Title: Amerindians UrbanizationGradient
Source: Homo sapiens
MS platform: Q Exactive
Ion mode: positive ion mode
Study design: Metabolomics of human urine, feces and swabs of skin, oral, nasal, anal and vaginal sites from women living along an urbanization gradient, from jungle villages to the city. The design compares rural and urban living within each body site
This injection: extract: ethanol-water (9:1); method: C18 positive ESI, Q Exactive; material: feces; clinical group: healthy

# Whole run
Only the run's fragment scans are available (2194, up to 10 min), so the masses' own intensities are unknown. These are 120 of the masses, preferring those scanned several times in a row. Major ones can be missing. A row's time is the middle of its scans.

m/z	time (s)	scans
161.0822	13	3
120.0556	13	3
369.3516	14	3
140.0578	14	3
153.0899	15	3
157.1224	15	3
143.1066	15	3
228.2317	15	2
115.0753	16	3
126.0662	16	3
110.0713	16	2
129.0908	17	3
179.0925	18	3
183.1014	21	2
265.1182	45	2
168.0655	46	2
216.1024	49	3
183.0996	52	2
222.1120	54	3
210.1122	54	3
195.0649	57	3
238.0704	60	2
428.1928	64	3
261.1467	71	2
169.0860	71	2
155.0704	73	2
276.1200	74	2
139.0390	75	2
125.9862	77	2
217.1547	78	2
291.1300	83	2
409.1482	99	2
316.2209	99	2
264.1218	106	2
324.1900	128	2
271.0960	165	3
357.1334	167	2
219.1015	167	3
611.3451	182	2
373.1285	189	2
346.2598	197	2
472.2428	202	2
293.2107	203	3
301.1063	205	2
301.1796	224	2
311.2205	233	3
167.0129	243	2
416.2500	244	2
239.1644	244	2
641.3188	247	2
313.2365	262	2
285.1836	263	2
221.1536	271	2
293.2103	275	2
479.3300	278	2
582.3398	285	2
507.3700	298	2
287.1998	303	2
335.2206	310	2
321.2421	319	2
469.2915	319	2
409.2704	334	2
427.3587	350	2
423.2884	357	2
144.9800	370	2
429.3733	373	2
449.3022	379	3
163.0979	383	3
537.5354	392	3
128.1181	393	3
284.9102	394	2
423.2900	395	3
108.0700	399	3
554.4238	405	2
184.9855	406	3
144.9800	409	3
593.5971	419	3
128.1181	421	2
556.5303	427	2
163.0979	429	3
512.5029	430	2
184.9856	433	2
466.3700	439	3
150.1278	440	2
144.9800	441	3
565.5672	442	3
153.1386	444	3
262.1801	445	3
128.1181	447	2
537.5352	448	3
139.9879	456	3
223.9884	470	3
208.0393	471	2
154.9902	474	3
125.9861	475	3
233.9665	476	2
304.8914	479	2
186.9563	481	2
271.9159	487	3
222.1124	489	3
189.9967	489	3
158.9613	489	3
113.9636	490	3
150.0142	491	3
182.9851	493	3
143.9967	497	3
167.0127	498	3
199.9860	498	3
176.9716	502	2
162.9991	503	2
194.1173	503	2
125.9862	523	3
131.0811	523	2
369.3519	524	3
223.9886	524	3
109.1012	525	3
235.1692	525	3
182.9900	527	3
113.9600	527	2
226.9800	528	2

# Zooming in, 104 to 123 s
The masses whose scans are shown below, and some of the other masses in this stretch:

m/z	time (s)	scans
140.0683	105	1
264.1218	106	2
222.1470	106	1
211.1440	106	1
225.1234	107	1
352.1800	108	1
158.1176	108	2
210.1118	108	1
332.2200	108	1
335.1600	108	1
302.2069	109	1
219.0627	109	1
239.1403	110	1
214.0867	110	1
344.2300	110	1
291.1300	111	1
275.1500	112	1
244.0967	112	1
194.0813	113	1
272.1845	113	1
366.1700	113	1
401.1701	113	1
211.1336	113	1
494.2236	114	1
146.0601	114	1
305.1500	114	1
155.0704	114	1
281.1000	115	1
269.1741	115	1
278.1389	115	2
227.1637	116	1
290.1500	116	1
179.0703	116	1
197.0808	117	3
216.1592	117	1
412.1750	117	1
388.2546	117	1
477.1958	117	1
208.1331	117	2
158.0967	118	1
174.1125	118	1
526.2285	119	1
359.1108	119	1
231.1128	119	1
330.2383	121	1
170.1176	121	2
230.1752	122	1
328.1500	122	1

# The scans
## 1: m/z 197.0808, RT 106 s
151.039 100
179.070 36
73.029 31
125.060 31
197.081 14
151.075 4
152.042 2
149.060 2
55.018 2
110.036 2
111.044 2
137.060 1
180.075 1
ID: [M+H]+ of C10H12O4; best candidate, uncertain: beta-Hydroxypropiovanillone, COc1cc(C(=O)CCO)ccc1O. Likely class: Organooxygen compounds.
Structure candidates for C10H12O4 [M+H]+, most likely first: beta-Hydroxypropiovanillone, COc1cc(C(=O)CCO)ccc1O, p=57%; 3-hydroxy-1-(3-hydroxy-4-methoxyphenyl)propan-1-one, COc1ccc(C(=O)CCO)cc1O, p=3%; none of these, p=40%
Fragment ions: m/z 73.029 C3H5O2+; m/z 125.060 C7H9O2+ (C3H4O2 lost); m/z 151.039 C8H7O3+ (C2H6O lost); m/z 179.070 C10H11O3+ (H2O lost); m/z 197.081 C10H13O4+ precursor

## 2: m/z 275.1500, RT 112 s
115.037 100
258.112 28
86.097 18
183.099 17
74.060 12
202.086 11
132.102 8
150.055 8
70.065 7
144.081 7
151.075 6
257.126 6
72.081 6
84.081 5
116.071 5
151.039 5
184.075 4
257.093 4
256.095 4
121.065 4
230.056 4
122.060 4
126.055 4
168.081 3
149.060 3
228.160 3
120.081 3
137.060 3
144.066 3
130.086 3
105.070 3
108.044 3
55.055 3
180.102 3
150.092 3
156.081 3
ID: Small ions: 144.081 C10H10N+, 116.071 C5H10NO2+, 86.097 C5H12N+, 84.081 C5H10N+, 74.060 C3H8NO+, 72.081 C4H10N+, 70.065 C4H8N+.

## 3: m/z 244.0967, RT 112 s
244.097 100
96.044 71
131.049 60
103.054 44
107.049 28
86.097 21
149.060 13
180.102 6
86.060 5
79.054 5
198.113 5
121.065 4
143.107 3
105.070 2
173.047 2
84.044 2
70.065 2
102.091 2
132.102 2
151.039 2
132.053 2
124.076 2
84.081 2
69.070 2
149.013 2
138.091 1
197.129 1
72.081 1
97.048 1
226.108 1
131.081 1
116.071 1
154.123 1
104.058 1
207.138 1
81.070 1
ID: Ion formula probably C14H14NO3+.
Fragment ions: m/z 79.054 C6H7+; m/z 86.060 C4H8NO+; m/z 96.044 C5H6NO+; m/z 103.054 C8H7+; m/z 107.049 C7H7O+; m/z 121.065 C8H9O+; m/z 131.049 C9H7O+; m/z 149.060 C9H9O2+ (C5H5NO lost); m/z 244.097 C14H14NO3+ precursor

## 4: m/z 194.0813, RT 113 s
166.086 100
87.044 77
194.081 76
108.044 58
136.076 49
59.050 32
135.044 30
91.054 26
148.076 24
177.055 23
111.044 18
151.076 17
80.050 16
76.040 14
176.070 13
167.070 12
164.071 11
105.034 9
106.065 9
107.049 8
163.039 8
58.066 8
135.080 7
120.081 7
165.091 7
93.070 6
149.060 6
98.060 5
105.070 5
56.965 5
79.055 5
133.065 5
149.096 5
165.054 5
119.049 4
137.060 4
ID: Composition C10H12NO3+; not identified further.
Fragment ions: m/z 58.066 C3H8N+; m/z 59.050 C3H7O+; m/z 76.040 C2H6NO2+; m/z 79.055 C6H7+; m/z 80.050 C5H6N+; m/z 87.044 C4H7O2+; m/z 91.054 C7H7+; m/z 93.070 C7H9+; m/z 98.060 C5H8NO+ (C5H4O2 lost); m/z 105.034 C7H5O+ (C3H7NO2 lost); m/z 105.070 C8H9+ (C2H3NO3 lost); m/z 106.065 C7H8N+ (C3H4O3 lost); m/z 107.049 C7H7O+ (C3H5NO2 lost); m/z 108.044 C6H6NO+ (C4H6O2 lost); m/z 111.044 C6H7O2+ (C4H5NO lost); m/z 119.049 C8H7O+ (C2H5NO2 lost); m/z 120.081 C8H10N+ (C2H2O3 lost); m/z 133.065 C9H9O+ (CH3NO2 lost); m/z 135.044 C8H7O2+ (C2H5NO lost); m/z 135.080 C9H11O+ (CHNO2 lost); m/z 136.076 C8H10NO+ (C2H2O2 lost); m/z 137.060 C8H9O2+ (C2H3NO lost); m/z 148.076 C9H10NO+ (CH2O2 lost); m/z 149.060 C9H9O2+ (CH3NO lost); m/z 151.076 C9H11O2+ (HNCO lost); m/z 163.039 C9H7O3+ (CH5N lost); m/z 164.071 C9H10NO2+ (CH2O lost); m/z 165.054 C9H9O3+ (CH3N lost); m/z 166.086 C9H12NO2+ (CO lost); m/z 167.070 C9H11O3+ (HCN lost); m/z 176.070 C10H10NO2+ (H2O lost); m/z 177.055 C10H9O3+ (NH3 lost); m/z 194.081 C10H12NO3+ precursor

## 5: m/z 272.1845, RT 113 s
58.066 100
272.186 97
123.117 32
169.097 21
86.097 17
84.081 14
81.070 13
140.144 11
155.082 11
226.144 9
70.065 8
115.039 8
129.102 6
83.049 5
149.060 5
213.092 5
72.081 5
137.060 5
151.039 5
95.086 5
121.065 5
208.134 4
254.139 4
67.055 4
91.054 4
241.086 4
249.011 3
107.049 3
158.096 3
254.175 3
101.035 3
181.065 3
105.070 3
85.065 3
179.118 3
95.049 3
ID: Ion formula probably C14H26NO4+.
Structure candidates for C14H25NO4 [M+H]+, most likely first: COC(=O)CCC(=O)OC1CC(C)(C)NC(C)(C)C1, p=14%; CC1(C)CC(OC(=O)CCCC(=O)O)CC(C)(C)N1, p=9%; none of these, p=77%
Fragment ions: m/z 58.066 C3H8N+; m/z 70.065 C4H8N+; m/z 72.081 C4H10N+; m/z 81.070 C6H9+; m/z 83.049 C5H7O+; m/z 84.081 C5H10N+; m/z 86.097 C5H12N+; m/z 95.086 C7H11+; m/z 115.039 C5H7O3+; m/z 121.065 C8H9O+; m/z 123.117 C9H15+; m/z 137.060 C8H9O2+; m/z 140.144 C9H18N+; m/z 149.060 C9H9O2+; m/z 208.134 C12H18NO2+; m/z 226.144 C12H20NO3+ (C2H6O lost); m/z 272.186 C14H26NO4+ precursor

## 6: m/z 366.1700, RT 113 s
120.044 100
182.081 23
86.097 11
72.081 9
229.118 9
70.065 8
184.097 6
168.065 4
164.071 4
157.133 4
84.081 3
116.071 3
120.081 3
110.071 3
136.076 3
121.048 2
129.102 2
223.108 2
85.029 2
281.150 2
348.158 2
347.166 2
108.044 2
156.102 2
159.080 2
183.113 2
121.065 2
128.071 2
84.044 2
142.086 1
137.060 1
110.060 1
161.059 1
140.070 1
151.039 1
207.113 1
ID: Ion formula probably C22H24NO4+.
Fragment ions: m/z 70.065 C4H8N+; m/z 72.081 C4H10N+; m/z 86.097 C5H12N+; m/z 120.044 C7H6NO+; m/z 182.081 C9H12NO3+; m/z 184.097 C9H14NO3+

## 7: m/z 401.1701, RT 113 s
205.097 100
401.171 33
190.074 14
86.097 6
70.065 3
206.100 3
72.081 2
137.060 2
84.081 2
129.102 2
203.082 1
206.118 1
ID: Ranked ion formulas (unconfirmed): C21H25N2O6+, score 0.70. The first would be C21H24N2O6 as [M+H]+. Under C21H25N2O6+: fragment formulas: 205.097 C11H13N2O2+, 86.097 C5H12N+.

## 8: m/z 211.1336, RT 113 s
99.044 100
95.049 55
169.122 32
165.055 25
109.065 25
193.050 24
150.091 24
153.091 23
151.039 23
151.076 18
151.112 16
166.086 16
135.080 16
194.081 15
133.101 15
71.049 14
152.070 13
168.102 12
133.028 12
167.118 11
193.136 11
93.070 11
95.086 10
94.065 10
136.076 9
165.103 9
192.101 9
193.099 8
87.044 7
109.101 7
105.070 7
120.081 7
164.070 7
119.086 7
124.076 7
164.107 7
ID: Composition C12H19O3+; not identified further.
Fragment ions: m/z 71.049 C4H7O+; m/z 87.044 C4H7O2+; m/z 93.070 C7H9+; m/z 95.049 C6H7O+; m/z 95.086 C7H11+; m/z 99.044 C5H7O2+; m/z 105.070 C8H9+; m/z 109.065 C7H9O+; m/z 109.101 C8H13+; m/z 119.086 C9H11+ (C3H8O3 lost); m/z 133.101 C10H13+ (C2H6O3 lost); m/z 135.080 C9H11O+ (C3H8O2 lost); m/z 151.076 C9H11O2+ (C3H8O lost); m/z 151.112 C10H15O+ (C2H4O2 lost); m/z 153.091 C9H13O2+ (C3H6O lost); m/z 169.122 C10H17O2+ (C2H2O lost)

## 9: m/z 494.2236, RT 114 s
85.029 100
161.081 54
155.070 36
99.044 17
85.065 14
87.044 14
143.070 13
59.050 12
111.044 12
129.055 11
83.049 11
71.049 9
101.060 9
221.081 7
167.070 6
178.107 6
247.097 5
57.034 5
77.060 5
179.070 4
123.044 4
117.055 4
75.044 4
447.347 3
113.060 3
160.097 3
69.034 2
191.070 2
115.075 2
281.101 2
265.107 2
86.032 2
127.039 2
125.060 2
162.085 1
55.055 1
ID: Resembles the [M+NH4]+ spectrum of Hexopyranoside, 3,4-dimethoxyphenyl 6-O-(6-deoxy-alpha-L-mannopyranosyl)- (COc1ccc(OC2OC(COC3OC(C)C(O)C(O)C3O)C(O)C(O)C2O)cc1OC, m/z 480.2076); the precursor differs by +CH2. Ion C21H36NO12+, neutral C21H32O12. The formula is firmer than the structure.
Fragment ions: m/z 55.055 C4H7+; m/z 57.034 C3H5O+; m/z 59.050 C3H7O+; m/z 69.034 C4H5O+; m/z 71.049 C4H7O+; m/z 75.044 C3H7O2+; m/z 83.049 C5H7O+; m/z 85.029 C4H5O2+; m/z 85.065 C5H9O+; m/z 87.044 C4H7O2+; m/z 99.044 C5H7O2+; m/z 101.060 C5H9O2+; m/z 111.044 C6H7O2+; m/z 117.055 C5H9O3+; m/z 123.044 C7H7O2+; m/z 125.060 C7H9O2+; m/z 127.039 C6H7O3+; m/z 129.055 C6H9O3+; m/z 143.070 C7H11O3+; m/z 155.070 C8H11O3+; m/z 160.097 C7H14NO3+; m/z 161.081 C7H13O4+; m/z 167.070 C9H11O3+; m/z 178.107 C7H16NO4+; m/z 179.070 C10H11O3+; m/z 191.070 C11H11O3+; m/z 221.081 C12H13O4+; m/z 247.097 C14H15O4+; m/z 265.107 C14H17O5+

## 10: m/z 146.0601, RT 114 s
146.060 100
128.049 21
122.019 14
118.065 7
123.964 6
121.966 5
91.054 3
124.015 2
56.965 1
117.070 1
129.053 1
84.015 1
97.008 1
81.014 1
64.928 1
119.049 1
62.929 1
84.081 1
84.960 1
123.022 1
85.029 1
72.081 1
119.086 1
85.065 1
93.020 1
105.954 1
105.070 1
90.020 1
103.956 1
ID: Composition C9H8NO+; not identified further.
Fragment ions: m/z 91.054 C7H7+ (C2HNO lost); m/z 118.065 C8H8N+ (CO lost); m/z 119.049 C8H7O+ (HCN lost); m/z 128.049 C9H6N+ (H2O lost); m/z 146.060 C9H8NO+ precursor

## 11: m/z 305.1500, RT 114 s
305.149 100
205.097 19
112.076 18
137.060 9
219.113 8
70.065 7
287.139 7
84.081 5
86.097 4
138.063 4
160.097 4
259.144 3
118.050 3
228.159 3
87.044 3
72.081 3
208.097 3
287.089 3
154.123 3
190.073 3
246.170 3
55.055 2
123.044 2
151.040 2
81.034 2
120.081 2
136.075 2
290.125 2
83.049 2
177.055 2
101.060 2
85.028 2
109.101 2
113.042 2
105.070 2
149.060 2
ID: C16H21N2O4+; most likely C16H20N2O4 as [M+H]+. No structure assigned.
Fragment ions: m/z 55.055 C4H7+; m/z 70.065 C4H8N+; m/z 72.081 C4H10N+; m/z 81.034 C5H5O+; m/z 83.049 C5H7O+; m/z 84.081 C5H10N+; m/z 85.028 C4H5O2+; m/z 86.097 C5H12N+; m/z 87.044 C4H7O2+; m/z 101.060 C5H9O2+; m/z 105.070 C8H9+; m/z 109.101 C8H13+; m/z 112.076 C6H10NO+; m/z 118.050 C4H8NO3+; m/z 120.081 C8H10N+; m/z 123.044 C7H7O2+; m/z 136.075 C8H10NO+; m/z 137.060 C8H9O2+; m/z 149.060 C9H9O2+; m/z 151.040 C8H7O3+; m/z 154.123 C9H16NO+; m/z 160.097 C7H14NO3+; m/z 177.055 C10H9O3+; m/z 190.073 C10H10N2O2+•; m/z 205.097 C11H13N2O2+; m/z 208.097 C11H14NO3+ (C5H7NO lost); m/z 219.113 C12H15N2O2+ (C4H6O2 lost); m/z 259.144 C15H19N2O2+ (CH2O2 lost); m/z 287.139 C16H19N2O3+ (H2O lost); m/z 290.125 C15H18N2O4+•; m/z 305.149 C16H21N2O4+ precursor

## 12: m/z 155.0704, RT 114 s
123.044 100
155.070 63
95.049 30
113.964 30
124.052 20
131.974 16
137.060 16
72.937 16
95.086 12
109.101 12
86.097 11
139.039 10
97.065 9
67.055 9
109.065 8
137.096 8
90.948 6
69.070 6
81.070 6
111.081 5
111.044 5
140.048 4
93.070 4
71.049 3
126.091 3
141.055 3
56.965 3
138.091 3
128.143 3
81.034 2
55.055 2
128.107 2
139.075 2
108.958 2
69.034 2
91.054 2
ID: Neutral losses: H2O to 137.060, CH4O to 123.044, C2H4O2 to 95.049. Small ions: 95.086 C7H11+, 81.070 C6H9+, 69.070 C5H9+, 67.055 C5H7+.

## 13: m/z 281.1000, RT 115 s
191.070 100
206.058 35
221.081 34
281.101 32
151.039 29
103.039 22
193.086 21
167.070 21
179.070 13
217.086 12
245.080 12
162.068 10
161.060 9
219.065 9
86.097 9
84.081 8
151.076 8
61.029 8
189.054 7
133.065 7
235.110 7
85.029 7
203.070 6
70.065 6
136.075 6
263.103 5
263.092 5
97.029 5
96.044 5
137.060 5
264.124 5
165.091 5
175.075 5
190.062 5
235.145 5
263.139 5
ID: Composition C14H17O6+; not identified further.
Fragment ions: m/z 61.029 C2H5O2+; m/z 85.029 C4H5O2+; m/z 97.029 C5H5O2+; m/z 103.039 C4H7O3+; m/z 133.065 C9H9O+; m/z 137.060 C8H9O2+; m/z 151.039 C8H7O3+; m/z 151.076 C9H11O2+; m/z 161.060 C10H9O2+; m/z 165.091 C10H13O2+; m/z 167.070 C9H11O3+; m/z 175.075 C11H11O2+; m/z 179.070 C10H11O3+; m/z 189.054 C11H9O3+ (C3H8O3 lost); m/z 191.070 C11H11O3+ (C3H6O3 lost); m/z 193.086 C11H13O3+ (C3H4O3 lost); m/z 203.070 C12H11O3+ (C2H6O3 lost); m/z 206.058 C11H10O4+•; m/z 217.086 C13H13O3+ (CH2O2 + H2O lost); m/z 219.065 C12H11O4+ (C2H6O2 lost); m/z 221.081 C12H13O4+ (C2H4O2 lost); m/z 245.080 C14H13O4+ (2 H2O lost); m/z 263.092 C14H15O5+ (H2O lost); m/z 281.101 C14H17O6+ precursor

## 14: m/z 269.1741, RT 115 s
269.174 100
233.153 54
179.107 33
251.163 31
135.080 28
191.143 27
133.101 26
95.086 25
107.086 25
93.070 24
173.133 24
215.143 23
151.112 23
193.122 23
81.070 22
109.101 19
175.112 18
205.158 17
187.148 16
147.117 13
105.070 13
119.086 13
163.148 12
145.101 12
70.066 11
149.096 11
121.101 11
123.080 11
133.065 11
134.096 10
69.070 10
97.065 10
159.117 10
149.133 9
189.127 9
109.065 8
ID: Neutral losses: H2O to 251.163, 2 H2O to 233.153, 3 H2O to 215.143, CH2O2 + H2O to 205.158. Small ions: 163.148 C12H19+, 149.133 C11H17+, 147.117 C11H15+, 134.096 C9H12N+, 133.101 C10H13+, 119.086 C9H11+, 109.101 C8H13+, 107.086 C8H11+, 105.070 C8H9+, 95.086 C7H11+, 93.070 C7H9+, 81.070 C6H9+, 70.066 C4H8N+, 69.070 C5H9+.

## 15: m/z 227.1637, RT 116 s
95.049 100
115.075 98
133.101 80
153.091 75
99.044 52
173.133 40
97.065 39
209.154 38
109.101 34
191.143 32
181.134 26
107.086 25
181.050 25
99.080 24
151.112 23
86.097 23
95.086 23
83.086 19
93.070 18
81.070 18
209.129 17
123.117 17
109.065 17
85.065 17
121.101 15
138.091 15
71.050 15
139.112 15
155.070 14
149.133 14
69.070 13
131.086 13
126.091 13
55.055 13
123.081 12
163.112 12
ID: Neutral losses: H2O to 209.154, 2 H2O to 191.143, 3 H2O to 173.133. Small ions: 149.133 C11H17+, 123.117 C9H15+, 109.101 C8H13+, 107.086 C8H11+, 95.086 C7H11+, 93.070 C7H9+, 83.086 C6H11+, 81.070 C6H9+, 71.050 C4H7O+, 69.070 C5H9+, 55.055 C4H7+.

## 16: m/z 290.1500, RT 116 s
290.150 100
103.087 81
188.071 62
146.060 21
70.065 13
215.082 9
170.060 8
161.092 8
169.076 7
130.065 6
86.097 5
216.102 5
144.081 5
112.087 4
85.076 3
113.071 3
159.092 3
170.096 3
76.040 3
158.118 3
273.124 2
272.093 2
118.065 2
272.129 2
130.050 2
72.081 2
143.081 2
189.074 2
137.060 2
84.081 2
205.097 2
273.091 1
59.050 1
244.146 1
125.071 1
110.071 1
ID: C15H20N3O3+; most likely C15H19N3O3 as [M+H]+. No structure assigned.
Fragment ions: m/z 70.065 C4H8N+; m/z 86.097 C5H12N+; m/z 103.087 C4H11N2O+; m/z 112.087 C5H10N3+; m/z 130.065 C9H8N+; m/z 144.081 C10H10N+; m/z 146.060 C9H8NO+; m/z 161.092 C6H13N2O3+; m/z 169.076 C11H9N2+; m/z 170.060 C11H8NO+; m/z 188.071 C11H10NO2+; m/z 215.082 C12H11N2O2+ (C3H9NO lost); m/z 216.102 C13H14NO2+ (C2H6N2O lost); m/z 290.150 C15H20N3O3+ precursor

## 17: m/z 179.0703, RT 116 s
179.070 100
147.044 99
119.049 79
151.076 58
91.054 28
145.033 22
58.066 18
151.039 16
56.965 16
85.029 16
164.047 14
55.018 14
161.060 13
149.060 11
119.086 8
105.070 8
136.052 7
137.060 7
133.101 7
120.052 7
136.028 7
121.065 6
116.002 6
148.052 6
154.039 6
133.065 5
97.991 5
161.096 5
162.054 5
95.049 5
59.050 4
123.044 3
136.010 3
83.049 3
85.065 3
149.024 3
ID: Composition C10H11O3+; not identified further. Possibly formed in the source.
Fragment ions: m/z 55.018 C3H3O+; m/z 85.029 C4H5O2+ (C6H6O lost); m/z 91.054 C7H7+ (C3H4O3 lost); m/z 95.049 C6H7O+ (C4H4O2 lost); m/z 105.070 C8H9+ (C2H2O3 lost); m/z 119.049 C8H7O+ (C2H4O2 lost); m/z 121.065 C8H9O+ (C2H2O2 lost); m/z 133.065 C9H9O+ (CH2O2 lost); m/z 137.060 C8H9O2+ (C2H2O lost); m/z 147.044 C9H7O2+ (CH4O lost); m/z 149.060 C9H9O2+ (CH2O lost); m/z 151.039 C8H7O3+ (C2H4 lost); m/z 151.076 C9H11O2+ (CO lost); m/z 161.060 C10H9O2+ (H2O lost); m/z 164.047 C9H8O3+•; m/z 179.070 C10H11O3+ precursor

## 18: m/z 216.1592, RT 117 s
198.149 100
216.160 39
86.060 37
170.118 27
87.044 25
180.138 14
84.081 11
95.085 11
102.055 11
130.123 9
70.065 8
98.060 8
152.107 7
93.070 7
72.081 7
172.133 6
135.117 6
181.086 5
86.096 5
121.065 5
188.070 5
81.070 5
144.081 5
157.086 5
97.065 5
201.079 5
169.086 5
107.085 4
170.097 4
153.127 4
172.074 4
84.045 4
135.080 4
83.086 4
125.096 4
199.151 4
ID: C11H22NO3+; most likely C11H21NO3 as [M+H]+. No structure assigned.
Structure candidates for C11H21NO3 [M+H]+, most likely first: CCC=CCCCNC(C(=O)O)C(C)O, p=9%; GABA-C7:0, CCCCCCC(=O)NCCCC(=O)O (in silico), p=6%; 4-amino-5-oxoundecanoic acid, CCCCCCC(=O)C(N)CCC(=O)O, p=3%; none of these, p=82%
Fragment ions: m/z 70.065 C4H8N+; m/z 72.081 C4H10N+; m/z 81.070 C6H9+; m/z 84.045 C4H6NO+; m/z 84.081 C5H10N+; m/z 86.060 C4H8NO+; m/z 86.096 C5H12N+; m/z 87.044 C4H7O2+; m/z 93.070 C7H9+; m/z 95.085 C7H11+; m/z 97.065 C6H9O+; m/z 98.060 C5H8NO+; m/z 102.055 C4H8NO2+; m/z 107.085 C8H11+; m/z 121.065 C8H9O+; m/z 130.123 C7H16NO+ (C4H6O2 lost); m/z 135.117 C10H15+; m/z 152.107 C9H14NO+; m/z 153.127 C10H17O+ (CH5NO2 lost); m/z 157.086 C8H13O3+ (C3H9N lost); m/z 170.118 C9H16NO2+ (C2H6O lost); m/z 172.133 C9H18NO2+ (C2H4O lost); m/z 180.138 C11H18NO+ (2 H2O lost); m/z 198.149 C11H20NO2+ (H2O lost); m/z 216.160 C11H22NO3+ precursor

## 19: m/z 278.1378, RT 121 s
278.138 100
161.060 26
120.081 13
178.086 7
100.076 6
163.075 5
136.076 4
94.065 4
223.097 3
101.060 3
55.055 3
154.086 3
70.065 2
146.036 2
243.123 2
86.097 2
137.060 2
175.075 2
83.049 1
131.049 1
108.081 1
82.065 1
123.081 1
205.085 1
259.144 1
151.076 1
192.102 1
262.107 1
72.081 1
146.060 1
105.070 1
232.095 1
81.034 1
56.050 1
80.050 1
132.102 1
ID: C15H20NO4+; most likely C15H19NO4 as [M+H]+. No structure assigned.
Fragment ions: m/z 55.055 C4H7+; m/z 70.065 C4H8N+; m/z 82.065 C5H8N+; m/z 83.049 C5H7O+; m/z 86.097 C5H12N+; m/z 94.065 C6H8N+; m/z 100.076 C5H10NO+; m/z 101.060 C5H9O2+; m/z 108.081 C7H10N+; m/z 120.081 C8H10N+; m/z 123.081 C8H11O+; m/z 131.049 C9H7O+; m/z 136.076 C8H10NO+; m/z 137.060 C8H9O2+; m/z 151.076 C9H11O2+; m/z 154.086 C8H12NO2+; m/z 161.060 C10H9O2+; m/z 163.075 C10H11O2+; m/z 175.075 C11H11O2+; m/z 178.086 C10H12NO2+; m/z 205.085 C12H13O3+ (C3H7NO lost); m/z 223.097 C12H15O4+ (C3H5N lost); m/z 278.138 C15H20NO4+ precursor

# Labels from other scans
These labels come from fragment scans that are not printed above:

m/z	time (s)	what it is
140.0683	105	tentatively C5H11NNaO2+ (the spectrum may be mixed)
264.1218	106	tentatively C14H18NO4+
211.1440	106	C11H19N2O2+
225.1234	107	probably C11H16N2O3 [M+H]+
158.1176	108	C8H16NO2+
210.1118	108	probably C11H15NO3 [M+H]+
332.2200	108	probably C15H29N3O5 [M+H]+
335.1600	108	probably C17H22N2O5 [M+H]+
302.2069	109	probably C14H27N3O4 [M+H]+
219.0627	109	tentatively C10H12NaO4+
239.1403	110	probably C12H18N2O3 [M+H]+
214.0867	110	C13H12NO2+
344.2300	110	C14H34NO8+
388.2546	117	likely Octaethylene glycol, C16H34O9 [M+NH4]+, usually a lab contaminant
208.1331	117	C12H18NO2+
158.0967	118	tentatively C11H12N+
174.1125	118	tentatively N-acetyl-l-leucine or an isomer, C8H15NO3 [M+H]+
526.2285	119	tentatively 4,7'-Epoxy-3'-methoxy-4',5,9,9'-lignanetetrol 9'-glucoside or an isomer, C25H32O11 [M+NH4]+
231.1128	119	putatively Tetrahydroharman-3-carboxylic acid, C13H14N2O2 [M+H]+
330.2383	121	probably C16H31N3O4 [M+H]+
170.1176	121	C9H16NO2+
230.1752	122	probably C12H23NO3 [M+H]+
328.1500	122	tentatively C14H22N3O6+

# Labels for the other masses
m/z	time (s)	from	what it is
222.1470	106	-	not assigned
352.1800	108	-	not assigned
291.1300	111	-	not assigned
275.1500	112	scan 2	not assigned
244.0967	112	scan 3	tentatively C14H14NO3+
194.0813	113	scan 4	C10H12NO3+
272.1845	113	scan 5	tentatively C14H26NO4+
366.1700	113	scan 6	tentatively C22H24NO4+
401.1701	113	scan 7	not assigned
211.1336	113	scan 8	C12H19O3+
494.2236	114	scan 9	probably C21H32O12 [M+NH4]+
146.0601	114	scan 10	C9H8NO+
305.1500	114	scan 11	probably C16H20N2O4 [M+H]+
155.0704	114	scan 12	not assigned
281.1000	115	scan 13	C14H17O6+
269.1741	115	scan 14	not assigned
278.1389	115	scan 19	probably C15H19NO4 [M+H]+
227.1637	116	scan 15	not assigned
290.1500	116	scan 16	probably C15H19N3O3 [M+H]+
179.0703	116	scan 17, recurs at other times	C10H11O3+ (perhaps background, or a peak's tail)
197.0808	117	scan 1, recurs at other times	tentatively beta-Hydroxypropiovanillone, C10H12O4 [M+H]+ (perhaps background, or a peak's tail)
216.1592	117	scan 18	probably C11H21NO3 [M+H]+
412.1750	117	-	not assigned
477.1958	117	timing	probably [M+H]+ of the molecule that gives 494.2236 (C21H32O12)
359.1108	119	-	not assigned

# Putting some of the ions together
- At 114 s, 2 masses probably come from one molecule, C21H32O12: 494.2236 [M+NH4]+ and 477.1958 [M+H]+.